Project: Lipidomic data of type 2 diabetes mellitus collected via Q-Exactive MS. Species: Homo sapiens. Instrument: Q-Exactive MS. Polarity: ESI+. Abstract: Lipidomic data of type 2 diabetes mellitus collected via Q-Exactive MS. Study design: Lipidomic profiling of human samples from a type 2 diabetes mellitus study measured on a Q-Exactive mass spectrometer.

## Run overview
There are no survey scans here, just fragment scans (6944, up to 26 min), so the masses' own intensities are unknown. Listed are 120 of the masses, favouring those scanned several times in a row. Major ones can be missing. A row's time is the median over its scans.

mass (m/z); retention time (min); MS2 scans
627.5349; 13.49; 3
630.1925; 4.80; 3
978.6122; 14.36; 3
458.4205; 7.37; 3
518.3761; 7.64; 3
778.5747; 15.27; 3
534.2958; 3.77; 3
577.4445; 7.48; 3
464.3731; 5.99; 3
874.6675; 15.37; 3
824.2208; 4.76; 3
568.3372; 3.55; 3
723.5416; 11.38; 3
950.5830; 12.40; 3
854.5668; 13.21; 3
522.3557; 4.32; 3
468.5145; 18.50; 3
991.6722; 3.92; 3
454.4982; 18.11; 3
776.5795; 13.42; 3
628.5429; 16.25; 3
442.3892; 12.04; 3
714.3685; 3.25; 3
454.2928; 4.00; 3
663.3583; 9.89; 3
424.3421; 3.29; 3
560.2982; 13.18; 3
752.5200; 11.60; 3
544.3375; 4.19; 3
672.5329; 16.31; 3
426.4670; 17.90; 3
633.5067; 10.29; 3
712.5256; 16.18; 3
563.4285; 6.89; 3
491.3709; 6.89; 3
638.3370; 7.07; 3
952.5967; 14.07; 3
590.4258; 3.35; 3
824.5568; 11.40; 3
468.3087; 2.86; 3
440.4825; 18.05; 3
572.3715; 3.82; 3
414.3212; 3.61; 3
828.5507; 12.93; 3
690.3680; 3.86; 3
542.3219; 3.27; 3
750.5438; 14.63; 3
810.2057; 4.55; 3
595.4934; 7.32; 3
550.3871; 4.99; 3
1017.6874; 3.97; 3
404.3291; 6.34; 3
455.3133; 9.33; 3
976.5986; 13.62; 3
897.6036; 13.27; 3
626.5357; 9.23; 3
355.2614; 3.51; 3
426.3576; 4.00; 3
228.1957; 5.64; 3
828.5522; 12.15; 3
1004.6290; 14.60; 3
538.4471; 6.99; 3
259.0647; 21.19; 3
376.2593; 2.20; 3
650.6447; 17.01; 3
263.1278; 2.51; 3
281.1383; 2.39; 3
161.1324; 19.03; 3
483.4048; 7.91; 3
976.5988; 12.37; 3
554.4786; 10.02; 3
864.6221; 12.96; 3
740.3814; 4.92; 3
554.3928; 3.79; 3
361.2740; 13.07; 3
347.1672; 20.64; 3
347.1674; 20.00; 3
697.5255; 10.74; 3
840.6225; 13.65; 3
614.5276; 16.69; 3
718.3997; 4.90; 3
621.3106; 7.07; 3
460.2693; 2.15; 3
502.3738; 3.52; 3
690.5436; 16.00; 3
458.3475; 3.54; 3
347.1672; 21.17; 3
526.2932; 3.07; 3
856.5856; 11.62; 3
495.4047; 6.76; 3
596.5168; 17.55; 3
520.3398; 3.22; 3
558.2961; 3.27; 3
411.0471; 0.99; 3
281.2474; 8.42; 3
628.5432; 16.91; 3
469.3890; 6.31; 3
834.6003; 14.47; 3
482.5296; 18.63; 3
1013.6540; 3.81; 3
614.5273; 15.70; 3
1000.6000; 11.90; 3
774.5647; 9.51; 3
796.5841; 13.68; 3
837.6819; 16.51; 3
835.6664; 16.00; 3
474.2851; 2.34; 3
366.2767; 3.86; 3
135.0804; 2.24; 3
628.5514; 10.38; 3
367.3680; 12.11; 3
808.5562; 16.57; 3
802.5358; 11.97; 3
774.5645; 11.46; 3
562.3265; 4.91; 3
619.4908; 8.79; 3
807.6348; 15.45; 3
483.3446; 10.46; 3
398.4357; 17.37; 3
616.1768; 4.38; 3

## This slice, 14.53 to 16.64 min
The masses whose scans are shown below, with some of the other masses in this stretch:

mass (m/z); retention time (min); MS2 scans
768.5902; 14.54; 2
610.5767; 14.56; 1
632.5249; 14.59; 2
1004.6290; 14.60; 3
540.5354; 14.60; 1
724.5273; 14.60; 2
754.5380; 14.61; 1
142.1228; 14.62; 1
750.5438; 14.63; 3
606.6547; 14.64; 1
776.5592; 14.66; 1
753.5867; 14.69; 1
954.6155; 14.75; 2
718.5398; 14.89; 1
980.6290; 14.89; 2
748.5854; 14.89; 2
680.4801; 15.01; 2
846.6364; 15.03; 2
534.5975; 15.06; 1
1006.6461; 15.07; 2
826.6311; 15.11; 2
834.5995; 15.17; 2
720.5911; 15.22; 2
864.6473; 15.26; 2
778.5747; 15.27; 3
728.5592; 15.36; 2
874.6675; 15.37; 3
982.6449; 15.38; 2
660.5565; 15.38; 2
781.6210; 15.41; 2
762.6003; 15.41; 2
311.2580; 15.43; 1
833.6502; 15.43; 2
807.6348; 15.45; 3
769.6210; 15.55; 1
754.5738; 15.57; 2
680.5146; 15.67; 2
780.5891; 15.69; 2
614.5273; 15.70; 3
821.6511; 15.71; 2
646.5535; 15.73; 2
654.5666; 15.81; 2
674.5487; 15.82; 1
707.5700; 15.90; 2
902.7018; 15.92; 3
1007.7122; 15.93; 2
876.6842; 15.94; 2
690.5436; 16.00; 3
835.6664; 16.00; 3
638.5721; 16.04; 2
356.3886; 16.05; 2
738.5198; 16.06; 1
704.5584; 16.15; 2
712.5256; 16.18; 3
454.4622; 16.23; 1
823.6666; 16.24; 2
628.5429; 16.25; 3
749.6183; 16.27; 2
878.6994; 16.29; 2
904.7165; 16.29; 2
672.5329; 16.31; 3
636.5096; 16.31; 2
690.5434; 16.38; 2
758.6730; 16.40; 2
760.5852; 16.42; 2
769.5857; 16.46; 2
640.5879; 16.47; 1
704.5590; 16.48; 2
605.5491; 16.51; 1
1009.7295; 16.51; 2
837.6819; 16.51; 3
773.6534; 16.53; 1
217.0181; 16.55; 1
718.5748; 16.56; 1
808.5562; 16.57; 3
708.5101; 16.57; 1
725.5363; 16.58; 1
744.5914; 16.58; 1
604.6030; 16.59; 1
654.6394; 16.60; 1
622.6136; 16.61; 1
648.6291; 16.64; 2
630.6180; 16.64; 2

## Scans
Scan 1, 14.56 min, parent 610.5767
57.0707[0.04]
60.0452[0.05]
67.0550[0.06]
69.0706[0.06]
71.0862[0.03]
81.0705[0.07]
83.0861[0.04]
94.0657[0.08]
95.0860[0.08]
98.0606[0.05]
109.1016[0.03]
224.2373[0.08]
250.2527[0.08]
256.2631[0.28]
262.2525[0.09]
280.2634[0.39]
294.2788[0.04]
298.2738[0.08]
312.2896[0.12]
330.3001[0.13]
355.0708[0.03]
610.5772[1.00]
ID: Tentative composition C38H76NO4+.

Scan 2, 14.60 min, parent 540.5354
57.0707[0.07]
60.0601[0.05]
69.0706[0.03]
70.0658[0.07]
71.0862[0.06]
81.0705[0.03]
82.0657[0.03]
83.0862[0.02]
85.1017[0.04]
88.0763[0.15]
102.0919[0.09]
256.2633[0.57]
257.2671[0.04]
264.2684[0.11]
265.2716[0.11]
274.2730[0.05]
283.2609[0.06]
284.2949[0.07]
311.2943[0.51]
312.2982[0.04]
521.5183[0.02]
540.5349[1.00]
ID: Ion formula C34H70NO3+; adduct and structure open.

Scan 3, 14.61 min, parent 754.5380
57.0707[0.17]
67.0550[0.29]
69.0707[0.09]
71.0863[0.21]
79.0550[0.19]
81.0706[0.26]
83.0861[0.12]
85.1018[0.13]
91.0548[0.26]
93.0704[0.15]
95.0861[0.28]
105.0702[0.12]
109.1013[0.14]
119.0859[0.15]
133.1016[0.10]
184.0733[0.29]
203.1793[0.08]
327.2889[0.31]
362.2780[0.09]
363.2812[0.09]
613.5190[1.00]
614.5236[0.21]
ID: Ion formula C42H77NO8P+; adduct and structure open. Likely class: Glycerophospholipids.
Fragment ions: 57.0707 C4H9+; 67.0550 C5H7+; 69.0707 C5H9+; 71.0863 C5H11+; 79.0550 C6H7+; 81.0706 C6H9+; 83.0861 C6H11+; 85.1018 C6H13+; 91.0548 C7H7+; 93.0704 C7H9+; 95.0861 C7H11+; 105.0702 C8H9+; 109.1013 C8H13+; 119.0859 C9H11+; 133.1016 C10H13+; 184.0733 C5H15NO4P+; 203.1793 C15H23+

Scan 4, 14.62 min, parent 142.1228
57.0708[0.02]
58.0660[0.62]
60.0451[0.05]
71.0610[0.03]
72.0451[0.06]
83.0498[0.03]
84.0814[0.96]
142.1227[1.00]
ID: C8H16NO+; most likely C8H15NO as [M+H]+. No structure assigned.
Fragment ions: 58.0660 C3H8N+ (loss of C5H8O); 60.0451 C2H6NO+ (loss of C6H10); 72.0451 C3H6NO+ (loss of C5H10); 84.0814 C5H10N+ (loss of C3H6O); 142.1227 C8H16NO+ precursor

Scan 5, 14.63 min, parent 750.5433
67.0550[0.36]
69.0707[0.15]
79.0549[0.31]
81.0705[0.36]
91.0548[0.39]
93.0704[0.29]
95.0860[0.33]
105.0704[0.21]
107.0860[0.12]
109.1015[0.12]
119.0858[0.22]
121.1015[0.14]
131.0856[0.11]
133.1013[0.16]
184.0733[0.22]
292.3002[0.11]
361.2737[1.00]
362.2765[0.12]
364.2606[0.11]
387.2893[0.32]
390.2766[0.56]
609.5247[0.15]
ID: Ion formula C43H77NO7P+; adduct and structure open.
Fragment ions: 67.0550 C5H7+; 69.0707 C5H9+; 79.0549 C6H7+; 81.0705 C6H9+; 91.0548 C7H7+; 93.0704 C7H9+; 95.0860 C7H11+; 105.0704 C8H9+; 107.0860 C8H11+; 109.1015 C8H13+; 119.0858 C9H11+; 121.1015 C9H13+; 131.0856 C10H11+; 133.1013 C10H13+; 184.0733 C5H15NO4P+; 292.3002 C20H38N+; 390.2766 C24H38O4+•

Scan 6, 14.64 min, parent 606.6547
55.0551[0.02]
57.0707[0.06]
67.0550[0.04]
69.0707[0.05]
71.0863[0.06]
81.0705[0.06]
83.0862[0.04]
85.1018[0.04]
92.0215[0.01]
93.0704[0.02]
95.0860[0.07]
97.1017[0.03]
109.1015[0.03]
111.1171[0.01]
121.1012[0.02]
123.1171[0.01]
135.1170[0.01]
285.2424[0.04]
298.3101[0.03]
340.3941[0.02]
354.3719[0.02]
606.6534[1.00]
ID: Tentative composition C41H84NO+.
Fragment ions: 55.0551 C4H7+; 57.0707 C4H9+; 67.0550 C5H7+; 69.0707 C5H9+; 71.0863 C5H11+; 81.0705 C6H9+; 83.0862 C6H11+; 85.1018 C6H13+; 93.0704 C7H9+; 95.0860 C7H11+; 97.1017 C7H13+; 109.1015 C8H13+; 111.1171 C8H15+; 121.1012 C9H13+; 123.1171 C9H15+; 135.1170 C10H15+; 340.3941 C23H50N+; 606.6534 C41H84NO+ precursor

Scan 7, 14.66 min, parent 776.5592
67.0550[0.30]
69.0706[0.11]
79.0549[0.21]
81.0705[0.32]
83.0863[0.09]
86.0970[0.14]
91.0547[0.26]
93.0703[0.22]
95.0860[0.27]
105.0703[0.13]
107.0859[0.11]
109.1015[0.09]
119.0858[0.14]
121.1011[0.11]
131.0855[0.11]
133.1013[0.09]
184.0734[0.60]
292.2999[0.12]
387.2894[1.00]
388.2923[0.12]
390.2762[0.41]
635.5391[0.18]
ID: Ion formula C45H79NO7P+; adduct and structure open. Likely class: Glycerophospholipids.
Fragment ions: 67.0550 C5H7+; 69.0706 C5H9+; 79.0549 C6H7+; 81.0705 C6H9+; 83.0863 C6H11+; 86.0970 C5H12N+; 91.0547 C7H7+; 93.0703 C7H9+; 95.0860 C7H11+; 105.0703 C8H9+; 107.0859 C8H11+; 109.1015 C8H13+; 119.0858 C9H11+; 121.1011 C9H13+; 131.0855 C10H11+; 133.1013 C10H13+; 184.0734 C5H15NO4P+; 292.2999 C20H38N+

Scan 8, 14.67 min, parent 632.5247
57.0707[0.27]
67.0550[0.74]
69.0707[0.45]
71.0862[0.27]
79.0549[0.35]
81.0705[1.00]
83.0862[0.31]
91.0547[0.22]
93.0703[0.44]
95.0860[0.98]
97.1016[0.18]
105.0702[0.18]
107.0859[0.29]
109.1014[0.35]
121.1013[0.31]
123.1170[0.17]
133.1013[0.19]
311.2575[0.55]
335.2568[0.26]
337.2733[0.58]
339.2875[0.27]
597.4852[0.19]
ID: Tentative composition C39H70NO5+.
Fragment ions: 57.0707 C4H9+; 67.0550 C5H7+; 69.0707 C5H9+; 71.0862 C5H11+; 79.0549 C6H7+; 81.0705 C6H9+; 83.0862 C6H11+; 91.0547 C7H7+; 93.0703 C7H9+; 95.0860 C7H11+; 97.1016 C7H13+; 105.0702 C8H9+; 107.0859 C8H11+; 109.1014 C8H13+; 121.1013 C9H13+; 123.1170 C9H15+; 133.1013 C10H13+

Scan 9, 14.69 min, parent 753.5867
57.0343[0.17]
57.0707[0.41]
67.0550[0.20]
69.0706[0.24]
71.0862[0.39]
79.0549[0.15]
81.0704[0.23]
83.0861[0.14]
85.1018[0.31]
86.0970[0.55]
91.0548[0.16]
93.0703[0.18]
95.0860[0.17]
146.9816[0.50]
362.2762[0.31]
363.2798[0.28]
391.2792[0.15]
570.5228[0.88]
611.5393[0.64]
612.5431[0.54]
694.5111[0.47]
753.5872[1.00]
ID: Probably SM 36:1;O2, C41H83N2O6P, as [M+Na]+.
Fragment ions: 57.0343 C3H5O+; 57.0707 C4H9+; 67.0550 C5H7+; 69.0706 C5H9+; 71.0862 C5H11+; 79.0549 C6H7+; 81.0704 C6H9+; 83.0861 C6H11+; 85.1018 C6H13+; 86.0970 C5H12N+; 91.0548 C7H7+; 93.0703 C7H9+; 95.0860 C7H11+; 570.5228 C36H69NNaO2+; 753.5872 C41H83N2NaO6P+ precursor

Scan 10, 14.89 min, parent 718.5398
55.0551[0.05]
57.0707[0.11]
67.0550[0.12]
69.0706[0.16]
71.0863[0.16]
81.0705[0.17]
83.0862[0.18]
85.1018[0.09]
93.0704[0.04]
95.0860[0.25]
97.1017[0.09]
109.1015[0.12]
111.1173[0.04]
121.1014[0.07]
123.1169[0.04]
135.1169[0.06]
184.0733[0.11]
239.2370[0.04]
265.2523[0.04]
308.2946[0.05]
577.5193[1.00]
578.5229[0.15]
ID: Ion formula C39H77NO8P+; adduct and structure open. Likely class: Glycerophospholipids.
Fragment ions: 55.0551 C4H7+; 57.0707 C4H9+; 67.0550 C5H7+; 69.0706 C5H9+; 71.0863 C5H11+; 81.0705 C6H9+; 83.0862 C6H11+; 85.1018 C6H13+; 93.0704 C7H9+; 95.0860 C7H11+; 97.1017 C7H13+; 109.1015 C8H13+; 121.1014 C9H13+; 123.1169 C9H15+; 135.1169 C10H15+; 184.0733 C5H15NO4P+; 577.5193 C37H69O4+

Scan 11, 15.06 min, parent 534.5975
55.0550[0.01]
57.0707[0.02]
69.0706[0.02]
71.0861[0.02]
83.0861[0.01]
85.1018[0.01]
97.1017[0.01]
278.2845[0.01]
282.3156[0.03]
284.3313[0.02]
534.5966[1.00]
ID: Precursor ion composition C37H76N+; no structure assigned.
Fragment ions: 55.0550 C4H7+; 57.0707 C4H9+; 69.0706 C5H9+; 71.0861 C5H11+; 83.0861 C6H11+; 85.1018 C6H13+; 97.1017 C7H13+; 282.3156 C19H40N+; 284.3313 C19H42N+; 534.5966 C37H76N+ precursor

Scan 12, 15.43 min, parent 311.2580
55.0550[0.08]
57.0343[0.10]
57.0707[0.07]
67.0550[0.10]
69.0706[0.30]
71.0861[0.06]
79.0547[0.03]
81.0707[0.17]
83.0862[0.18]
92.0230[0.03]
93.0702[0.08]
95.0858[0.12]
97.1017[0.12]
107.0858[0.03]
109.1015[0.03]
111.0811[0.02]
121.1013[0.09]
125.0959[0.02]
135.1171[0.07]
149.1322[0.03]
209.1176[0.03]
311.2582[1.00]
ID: Ion formula C19H35O3+; adduct and structure open. Likely class: Glycerolipids.
Fragment ions: 55.0550 C4H7+; 57.0343 C3H5O+; 57.0707 C4H9+; 67.0550 C5H7+; 69.0706 C5H9+; 71.0861 C5H11+; 79.0547 C6H7+; 81.0707 C6H9+; 83.0862 C6H11+; 93.0702 C7H9+; 95.0858 C7H11+; 97.1017 C7H13+; 107.0858 C8H11+; 109.1015 C8H13+; 111.0811 C7H11O+; 121.1013 C9H13+; 125.0959 C8H13O+; 135.1171 C10H15+; 149.1322 C11H17+; 311.2582 C19H35O3+ precursor

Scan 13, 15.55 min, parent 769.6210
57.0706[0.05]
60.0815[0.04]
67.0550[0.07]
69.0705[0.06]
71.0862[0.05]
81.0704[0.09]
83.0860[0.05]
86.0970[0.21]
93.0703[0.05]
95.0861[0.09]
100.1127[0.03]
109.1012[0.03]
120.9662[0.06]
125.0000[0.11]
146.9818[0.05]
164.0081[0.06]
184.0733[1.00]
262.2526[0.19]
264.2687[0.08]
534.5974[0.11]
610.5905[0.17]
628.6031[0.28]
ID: Ion formula C44H86N2O6P+; adduct and structure open.
Fragment ions: 57.0706 C4H9+; 67.0550 C5H7+; 69.0705 C5H9+; 71.0862 C5H11+; 81.0704 C6H9+; 83.0860 C6H11+; 86.0970 C5H12N+; 93.0703 C7H9+; 95.0861 C7H11+; 125.0000 C2H6O4P+; 184.0733 C5H15NO4P+; 264.2687 C18H34N+; 534.5974 C37H76N+; 628.6031 C42H78NO2+

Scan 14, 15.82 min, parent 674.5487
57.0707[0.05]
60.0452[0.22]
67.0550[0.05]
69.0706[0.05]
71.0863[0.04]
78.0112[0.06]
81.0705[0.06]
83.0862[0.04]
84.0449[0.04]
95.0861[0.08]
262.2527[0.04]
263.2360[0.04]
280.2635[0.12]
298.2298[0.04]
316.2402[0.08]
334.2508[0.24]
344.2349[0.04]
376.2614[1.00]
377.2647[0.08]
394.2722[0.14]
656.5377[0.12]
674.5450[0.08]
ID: Ion C38H77NO6P+; neutral C38H76NO6P, RDBE 2; structure open.
Fragment ions: 57.0707 C4H9+; 60.0452 C2H6NO+; 67.0550 C5H7+; 69.0706 C5H9+; 71.0863 C5H11+; 81.0705 C6H9+; 83.0862 C6H11+; 84.0449 C4H6NO+; 95.0861 C7H11+; 280.2635 C18H34NO+; 334.2508 C17H37NO3P+; 376.2614 C19H39NO4P+; 394.2722 C19H41NO5P+; 674.5450 C38H77NO6P+ precursor

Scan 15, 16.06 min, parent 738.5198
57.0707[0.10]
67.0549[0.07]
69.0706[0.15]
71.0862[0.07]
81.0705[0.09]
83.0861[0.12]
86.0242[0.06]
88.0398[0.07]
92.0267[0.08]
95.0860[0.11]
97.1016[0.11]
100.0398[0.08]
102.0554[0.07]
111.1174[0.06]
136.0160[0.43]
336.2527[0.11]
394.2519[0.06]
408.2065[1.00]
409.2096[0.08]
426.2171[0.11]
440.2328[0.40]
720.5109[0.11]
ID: C40H65FN9O3+ fits the precursor's mass; [M+H]+ of C40H64FN9O3. Structure not assigned.
Fragment ions: 57.0707 C4H9+; 67.0549 C5H7+; 69.0706 C5H9+; 71.0862 C5H11+; 81.0705 C6H9+; 83.0861 C6H11+; 86.0242 C3H4NO2+; 88.0398 C3H6NO2+; 95.0860 C7H11+; 97.1016 C7H13+; 100.0398 C4H6NO2+; 102.0554 C4H8NO2+; 111.1174 C8H15+; 394.2519 C21H33FN3O3+; 408.2065 C20H23FN9+; 426.2171 C20H25FN9O+; 440.2328 C21H27FN9O+; 720.5109 C40H63FN9O2+ (loss of H2O)

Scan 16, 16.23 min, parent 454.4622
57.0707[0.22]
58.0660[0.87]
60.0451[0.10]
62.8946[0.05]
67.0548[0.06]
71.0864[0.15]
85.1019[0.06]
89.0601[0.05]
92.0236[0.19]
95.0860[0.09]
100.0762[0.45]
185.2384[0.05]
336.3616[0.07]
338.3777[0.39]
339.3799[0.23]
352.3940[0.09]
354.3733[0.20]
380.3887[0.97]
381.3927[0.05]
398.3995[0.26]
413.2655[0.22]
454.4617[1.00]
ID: Ion formula C29H60NO2+; adduct and structure open.
Fragment ions: 57.0707 C4H9+; 58.0660 C3H8N+; 60.0451 C2H6NO+; 67.0548 C5H7+; 71.0864 C5H11+; 85.1019 C6H13+; 95.0860 C7H11+; 100.0762 C5H10NO+; 352.3940 C24H50N+; 354.3733 C23H48NO+; 380.3887 C25H50NO+ (loss of C4H10O); 398.3995 C25H52NO2+ (loss of C4H8); 454.4617 C29H60NO2+ precursor

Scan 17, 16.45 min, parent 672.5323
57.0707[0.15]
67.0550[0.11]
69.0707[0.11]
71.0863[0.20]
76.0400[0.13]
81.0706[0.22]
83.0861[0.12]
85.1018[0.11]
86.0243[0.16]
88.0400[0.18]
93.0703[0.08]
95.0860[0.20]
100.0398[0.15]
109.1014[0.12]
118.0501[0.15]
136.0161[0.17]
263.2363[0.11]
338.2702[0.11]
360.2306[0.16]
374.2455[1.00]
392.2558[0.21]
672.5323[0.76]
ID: Low-mass fragments fit 118.0501 C4H8NO3+, 109.1014 C8H13+, 100.0398 C4H6NO2+, 95.0860 C7H11+, 93.0703 C7H9+, 88.0400 C3H6NO2+, 86.0243 C3H4NO2+, 85.1018 C6H13+, 83.0861 C6H11+, 81.0706 C6H9+, 76.0400 C2H6NO2+, 67.0550 C5H7+. No formula scored well. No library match.

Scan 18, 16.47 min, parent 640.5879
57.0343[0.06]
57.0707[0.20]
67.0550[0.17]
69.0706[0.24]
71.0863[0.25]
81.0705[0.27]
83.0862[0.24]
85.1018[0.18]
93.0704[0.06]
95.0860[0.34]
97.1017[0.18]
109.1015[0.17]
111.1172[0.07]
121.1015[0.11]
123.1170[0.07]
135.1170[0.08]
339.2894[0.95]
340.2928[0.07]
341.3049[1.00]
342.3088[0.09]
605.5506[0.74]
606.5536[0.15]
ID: Lipid: DG 18:0_18:1 (C39H74O5, [M+NH4]+).
Fragment ions: 57.0343 C3H5O+; 57.0707 C4H9+; 67.0550 C5H7+; 69.0706 C5H9+; 71.0863 C5H11+; 81.0705 C6H9+; 83.0862 C6H11+; 85.1018 C6H13+; 93.0704 C7H9+; 95.0860 C7H11+; 97.1017 C7H13+; 109.1015 C8H13+; 111.1172 C8H15+; 121.1015 C9H13+; 123.1170 C9H15+; 135.1170 C10H15+; 605.5506 C39H73O4+ (loss of H2O + NH3)

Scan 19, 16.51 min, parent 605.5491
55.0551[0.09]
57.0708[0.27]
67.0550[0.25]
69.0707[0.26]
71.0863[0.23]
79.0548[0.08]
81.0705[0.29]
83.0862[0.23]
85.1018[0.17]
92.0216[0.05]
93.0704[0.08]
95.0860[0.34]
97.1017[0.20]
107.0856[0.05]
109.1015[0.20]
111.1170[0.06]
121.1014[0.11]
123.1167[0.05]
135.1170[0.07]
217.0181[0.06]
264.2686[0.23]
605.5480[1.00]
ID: Comes out with scan 18, and the two masses fit one molecule, C39H74O5, as [M+NH4]+ there and [M+H-H2O]+ here. Without that clue: Low-mass fragments fit 135.1170 C10H15+, 121.1014 C9H13+, 111.1170 C8H15+, 109.1015 C8H13+, 107.0856 C8H11+, 97.1017 C7H13+, 95.0860 C7H11+, 93.0704 C7H9+, 85.1018 C6H13+, 83.0862 C6H11+, 81.0705 C6H9+, 79.0548 C6H7+, 71.0863 C5H11+. No formula scored well. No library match.

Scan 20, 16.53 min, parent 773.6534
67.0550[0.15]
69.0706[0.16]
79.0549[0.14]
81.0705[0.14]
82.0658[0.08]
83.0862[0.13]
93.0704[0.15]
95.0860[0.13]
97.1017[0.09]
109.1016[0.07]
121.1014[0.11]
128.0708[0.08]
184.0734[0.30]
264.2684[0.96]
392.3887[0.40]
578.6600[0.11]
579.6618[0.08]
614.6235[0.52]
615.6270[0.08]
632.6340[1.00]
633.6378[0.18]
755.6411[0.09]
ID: Ion formula C44H90N2O6P+; adduct and structure open. Likely class: Organic phosphoric acids and derivatives.
Fragment ions: 67.0550 C5H7+; 69.0706 C5H9+; 79.0549 C6H7+; 81.0705 C6H9+; 82.0658 C5H8N+; 83.0862 C6H11+; 93.0704 C7H9+; 95.0860 C7H11+; 97.1017 C7H13+; 109.1016 C8H13+; 121.1014 C9H13+; 128.0708 C6H10NO2+; 184.0734 C5H15NO4P+; 392.3887 C26H50NO+; 578.6600 C40H84N+; 614.6235 C42H80NO+

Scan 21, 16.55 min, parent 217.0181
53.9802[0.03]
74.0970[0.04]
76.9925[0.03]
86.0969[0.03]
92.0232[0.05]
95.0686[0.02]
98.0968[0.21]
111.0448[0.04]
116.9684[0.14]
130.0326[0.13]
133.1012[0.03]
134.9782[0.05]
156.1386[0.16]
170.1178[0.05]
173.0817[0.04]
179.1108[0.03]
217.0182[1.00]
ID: Reads as inorganic or metal-containing ion. This scan alone may not settle the call.

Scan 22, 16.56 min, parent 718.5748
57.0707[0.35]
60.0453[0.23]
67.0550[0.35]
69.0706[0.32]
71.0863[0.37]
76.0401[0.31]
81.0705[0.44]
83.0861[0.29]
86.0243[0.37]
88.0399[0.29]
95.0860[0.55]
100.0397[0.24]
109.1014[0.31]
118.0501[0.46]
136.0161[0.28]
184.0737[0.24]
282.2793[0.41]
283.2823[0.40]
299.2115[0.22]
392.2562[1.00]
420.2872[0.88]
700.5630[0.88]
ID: Tentative composition C45H77NNaO4+. This ion alone may not settle the call.
Fragment ions: 57.0707 C4H9+; 60.0453 C2H6NO+; 67.0550 C5H7+; 69.0706 C5H9+; 71.0863 C5H11+; 76.0401 C2H6NO2+; 81.0705 C6H9+; 83.0861 C6H11+; 86.0243 C3H4NO2+; 88.0399 C3H6NO2+; 95.0860 C7H11+; 100.0397 C4H6NO2+; 109.1014 C8H13+; 118.0501 C4H8NO3+; 282.2793 C18H36NO+; 392.2562 C24H35NNaO2+

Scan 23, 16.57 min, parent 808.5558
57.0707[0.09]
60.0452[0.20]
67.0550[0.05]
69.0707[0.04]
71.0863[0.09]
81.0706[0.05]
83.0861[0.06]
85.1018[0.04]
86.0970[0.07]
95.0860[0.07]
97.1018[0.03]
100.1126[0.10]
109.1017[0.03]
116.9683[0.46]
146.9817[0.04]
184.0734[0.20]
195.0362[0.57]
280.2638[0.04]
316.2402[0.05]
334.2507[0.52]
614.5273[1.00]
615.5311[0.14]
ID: Low-mass fragments fit 100.1126 C6H14N+, 95.0860 C7H11+, 86.0970 C5H12N+, 83.0861 C6H11+, 81.0706 C6H9+, 71.0863 C5H11+. No formula scored well. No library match.

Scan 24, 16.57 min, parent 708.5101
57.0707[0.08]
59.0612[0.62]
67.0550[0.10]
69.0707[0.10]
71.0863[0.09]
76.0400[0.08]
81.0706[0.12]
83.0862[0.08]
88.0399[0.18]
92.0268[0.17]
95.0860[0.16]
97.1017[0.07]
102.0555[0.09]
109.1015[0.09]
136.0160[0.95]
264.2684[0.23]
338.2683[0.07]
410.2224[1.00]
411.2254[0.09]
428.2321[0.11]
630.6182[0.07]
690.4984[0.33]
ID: Low-mass fragments fit 109.1015 C8H13+, 102.0555 C4H8NO2+, 97.1017 C7H13+, 95.0860 C7H11+, 88.0399 C3H6NO2+, 83.0862 C6H11+, 81.0706 C6H9+, 76.0400 C2H6NO2+, 71.0863 C5H11+. No formula scored well. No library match.

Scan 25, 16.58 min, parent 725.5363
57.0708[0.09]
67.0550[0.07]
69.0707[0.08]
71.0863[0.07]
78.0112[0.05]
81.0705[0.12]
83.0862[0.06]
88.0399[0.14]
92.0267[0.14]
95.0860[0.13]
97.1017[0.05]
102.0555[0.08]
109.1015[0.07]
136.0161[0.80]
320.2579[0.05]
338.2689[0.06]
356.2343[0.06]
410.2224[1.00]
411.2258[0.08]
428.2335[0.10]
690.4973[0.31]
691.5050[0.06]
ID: Low-mass fragments fit 109.1015 C8H13+, 102.0555 C4H8NO2+, 97.1017 C7H13+, 95.0860 C7H11+, 88.0399 C3H6NO2+, 83.0862 C6H11+, 81.0705 C6H9+, 71.0863 C5H11+. No formula scored well. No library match.

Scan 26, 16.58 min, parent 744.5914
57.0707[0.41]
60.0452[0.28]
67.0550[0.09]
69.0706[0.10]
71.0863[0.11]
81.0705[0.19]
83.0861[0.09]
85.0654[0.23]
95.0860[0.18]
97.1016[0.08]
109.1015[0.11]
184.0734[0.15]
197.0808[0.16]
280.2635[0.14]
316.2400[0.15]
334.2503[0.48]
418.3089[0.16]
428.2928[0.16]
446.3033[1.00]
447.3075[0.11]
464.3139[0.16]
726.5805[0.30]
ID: Tentative composition C47H79NNaO4+. This ion alone may not settle the call.
Fragment ions: 57.0707 C4H9+; 60.0452 C2H6NO+; 67.0550 C5H7+; 69.0706 C5H9+; 71.0863 C5H11+; 81.0705 C6H9+; 83.0861 C6H11+; 85.0654 C5H9O+; 95.0860 C7H11+; 97.1016 C7H13+; 109.1015 C8H13+; 197.0808 C10H13O4+; 280.2635 C18H34NO+; 316.2400 C21H32O2+•; 418.3089 C27H41NNaO+; 428.2928 C28H39NNaO+; 446.3033 C28H41NNaO2+; 464.3139 C28H43NNaO3+; 726.5805 C47H77NNaO3+ (loss of H2O)

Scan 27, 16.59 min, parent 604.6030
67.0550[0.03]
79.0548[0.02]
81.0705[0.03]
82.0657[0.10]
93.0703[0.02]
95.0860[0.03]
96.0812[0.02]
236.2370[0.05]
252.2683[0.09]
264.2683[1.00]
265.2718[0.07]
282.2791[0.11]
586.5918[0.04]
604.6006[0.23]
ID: Ion formula C40H78NO2+; adduct and structure open.

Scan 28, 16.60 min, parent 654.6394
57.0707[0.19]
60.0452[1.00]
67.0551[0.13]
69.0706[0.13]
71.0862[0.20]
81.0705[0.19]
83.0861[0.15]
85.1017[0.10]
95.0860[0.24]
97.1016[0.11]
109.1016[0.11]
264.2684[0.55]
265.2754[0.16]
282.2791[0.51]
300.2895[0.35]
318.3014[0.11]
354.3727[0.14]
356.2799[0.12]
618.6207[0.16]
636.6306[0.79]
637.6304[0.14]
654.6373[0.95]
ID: Losses from the precursor: H2O to 636.6306, 2 H2O to 618.6207. Low-mass fragments fit 109.1016 C8H13+, 97.1016 C7H13+, 95.0860 C7H11+, 85.1017 C6H13+, 83.0861 C6H11+, 81.0705 C6H9+, 71.0862 C5H11+, 69.0706 C5H9+. No formula scored well. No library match.

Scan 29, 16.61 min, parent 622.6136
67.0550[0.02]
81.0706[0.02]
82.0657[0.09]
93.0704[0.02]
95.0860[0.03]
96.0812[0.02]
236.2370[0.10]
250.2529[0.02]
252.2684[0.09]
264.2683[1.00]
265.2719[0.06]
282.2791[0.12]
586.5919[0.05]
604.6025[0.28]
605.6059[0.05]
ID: Fragments are those of a ceramide. Mass fits Cer 18:1;O2/22:0, C40H79NO3, as [M+H]+.
Fragment ions: 82.0657 C5H8N+

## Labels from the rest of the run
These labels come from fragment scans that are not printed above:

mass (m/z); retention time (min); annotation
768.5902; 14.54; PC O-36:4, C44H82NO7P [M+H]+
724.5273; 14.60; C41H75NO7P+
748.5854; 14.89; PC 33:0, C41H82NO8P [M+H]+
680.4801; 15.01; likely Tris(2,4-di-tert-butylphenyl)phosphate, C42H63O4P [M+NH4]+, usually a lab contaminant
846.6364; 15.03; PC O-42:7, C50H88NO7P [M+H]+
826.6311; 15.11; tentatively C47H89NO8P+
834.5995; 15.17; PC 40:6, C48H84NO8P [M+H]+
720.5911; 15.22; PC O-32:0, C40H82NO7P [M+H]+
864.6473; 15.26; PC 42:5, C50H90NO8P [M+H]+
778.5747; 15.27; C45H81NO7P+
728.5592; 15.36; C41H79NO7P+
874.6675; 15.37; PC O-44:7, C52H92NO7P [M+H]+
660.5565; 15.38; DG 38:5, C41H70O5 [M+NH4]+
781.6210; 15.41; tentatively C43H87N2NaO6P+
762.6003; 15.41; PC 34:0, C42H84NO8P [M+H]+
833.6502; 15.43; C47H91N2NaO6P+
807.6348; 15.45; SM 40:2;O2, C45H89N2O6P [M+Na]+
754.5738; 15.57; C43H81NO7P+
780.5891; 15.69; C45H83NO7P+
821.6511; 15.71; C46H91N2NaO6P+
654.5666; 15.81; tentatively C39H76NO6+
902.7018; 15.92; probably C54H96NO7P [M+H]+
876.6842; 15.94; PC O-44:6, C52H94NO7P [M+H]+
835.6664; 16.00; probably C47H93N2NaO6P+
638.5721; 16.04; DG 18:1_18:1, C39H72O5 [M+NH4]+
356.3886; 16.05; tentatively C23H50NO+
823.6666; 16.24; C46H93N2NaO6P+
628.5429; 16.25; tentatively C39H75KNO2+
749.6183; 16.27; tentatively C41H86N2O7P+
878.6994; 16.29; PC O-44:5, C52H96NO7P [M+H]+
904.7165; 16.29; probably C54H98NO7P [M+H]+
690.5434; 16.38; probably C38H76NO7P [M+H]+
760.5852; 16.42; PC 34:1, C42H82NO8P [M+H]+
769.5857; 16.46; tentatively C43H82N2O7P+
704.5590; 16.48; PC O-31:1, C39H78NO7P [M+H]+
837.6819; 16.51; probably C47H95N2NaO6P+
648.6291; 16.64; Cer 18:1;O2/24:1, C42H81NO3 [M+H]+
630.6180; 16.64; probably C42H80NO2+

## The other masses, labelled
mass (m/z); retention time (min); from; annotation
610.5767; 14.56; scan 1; tentatively C38H76NO4+
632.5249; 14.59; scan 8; tentatively C39H70NO5+
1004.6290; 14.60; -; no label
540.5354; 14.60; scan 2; probably C34H70NO3+
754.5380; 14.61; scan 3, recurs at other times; C42H77NO8P+ (perhaps background, or a peak's tail)
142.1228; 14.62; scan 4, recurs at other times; probably C8H15NO [M+H]+ (perhaps background, or a peak's tail)
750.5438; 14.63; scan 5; C43H77NO7P+
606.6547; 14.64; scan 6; tentatively C41H84NO+
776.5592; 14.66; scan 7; C45H79NO7P+
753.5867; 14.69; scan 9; likely SM 36:1;O2, C41H83N2O6P [M+Na]+
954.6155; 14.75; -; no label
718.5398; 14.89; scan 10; C39H77NO8P+
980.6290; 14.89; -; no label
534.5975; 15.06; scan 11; C37H76N+
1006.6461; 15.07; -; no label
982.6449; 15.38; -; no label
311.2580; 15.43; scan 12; C19H35O3+
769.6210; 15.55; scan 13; C44H86N2O6P+
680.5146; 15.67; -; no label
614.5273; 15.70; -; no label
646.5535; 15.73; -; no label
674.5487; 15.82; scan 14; C38H77NO6P+
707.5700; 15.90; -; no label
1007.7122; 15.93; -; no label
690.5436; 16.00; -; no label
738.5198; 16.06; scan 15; probably C40H64FN9O3 [M+H]+
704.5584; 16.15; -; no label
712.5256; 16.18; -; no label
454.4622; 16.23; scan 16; C29H60NO2+
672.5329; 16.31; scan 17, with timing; probably [M+H-H2O]+ of the molecule that gives 690.5434 (C38H76NO7P)
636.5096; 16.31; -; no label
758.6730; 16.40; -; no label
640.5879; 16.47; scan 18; DG 18:0_18:1, C39H74O5 [M+NH4]+
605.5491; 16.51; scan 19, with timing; probably [M+H-H2O]+ of the molecule that gives 640.5879 (DG 18:0_18:1)
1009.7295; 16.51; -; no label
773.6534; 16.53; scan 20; C44H90N2O6P+
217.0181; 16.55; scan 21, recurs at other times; probably an inorganic or metal-containing ion (perhaps background, or a peak's tail)
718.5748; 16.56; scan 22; tentatively C45H77NNaO4+
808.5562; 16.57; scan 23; no label
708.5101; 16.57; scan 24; no label
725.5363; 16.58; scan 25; no label
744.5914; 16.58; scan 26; tentatively C47H79NNaO4+
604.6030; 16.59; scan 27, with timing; probably [M+H-H2O]+ of the molecule that gives 622.6136 (Cer 18:1;O2/22:0)
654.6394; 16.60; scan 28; no label
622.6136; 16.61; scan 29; Cer 18:1;O2/22:0, C40H79NO3 [M+H]+

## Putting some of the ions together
- At 16.38 min, 2 masses probably come from one molecule, C38H76NO7P: 690.5434 [M+H]+ and 672.5329 [M+H-H2O]+.
- At 16.47 min, 2 masses probably come from one molecule, DG 18:0_18:1 (C39H74O5): 640.5879 [M+NH4]+ and 605.5491 [M+H-H2O]+.
- At 16.61 min, 2 masses probably come from one molecule, Cer 18:1;O2/22:0 (C40H79NO3): 622.6136 [M+H]+ and 604.6030 [M+H-H2O]+.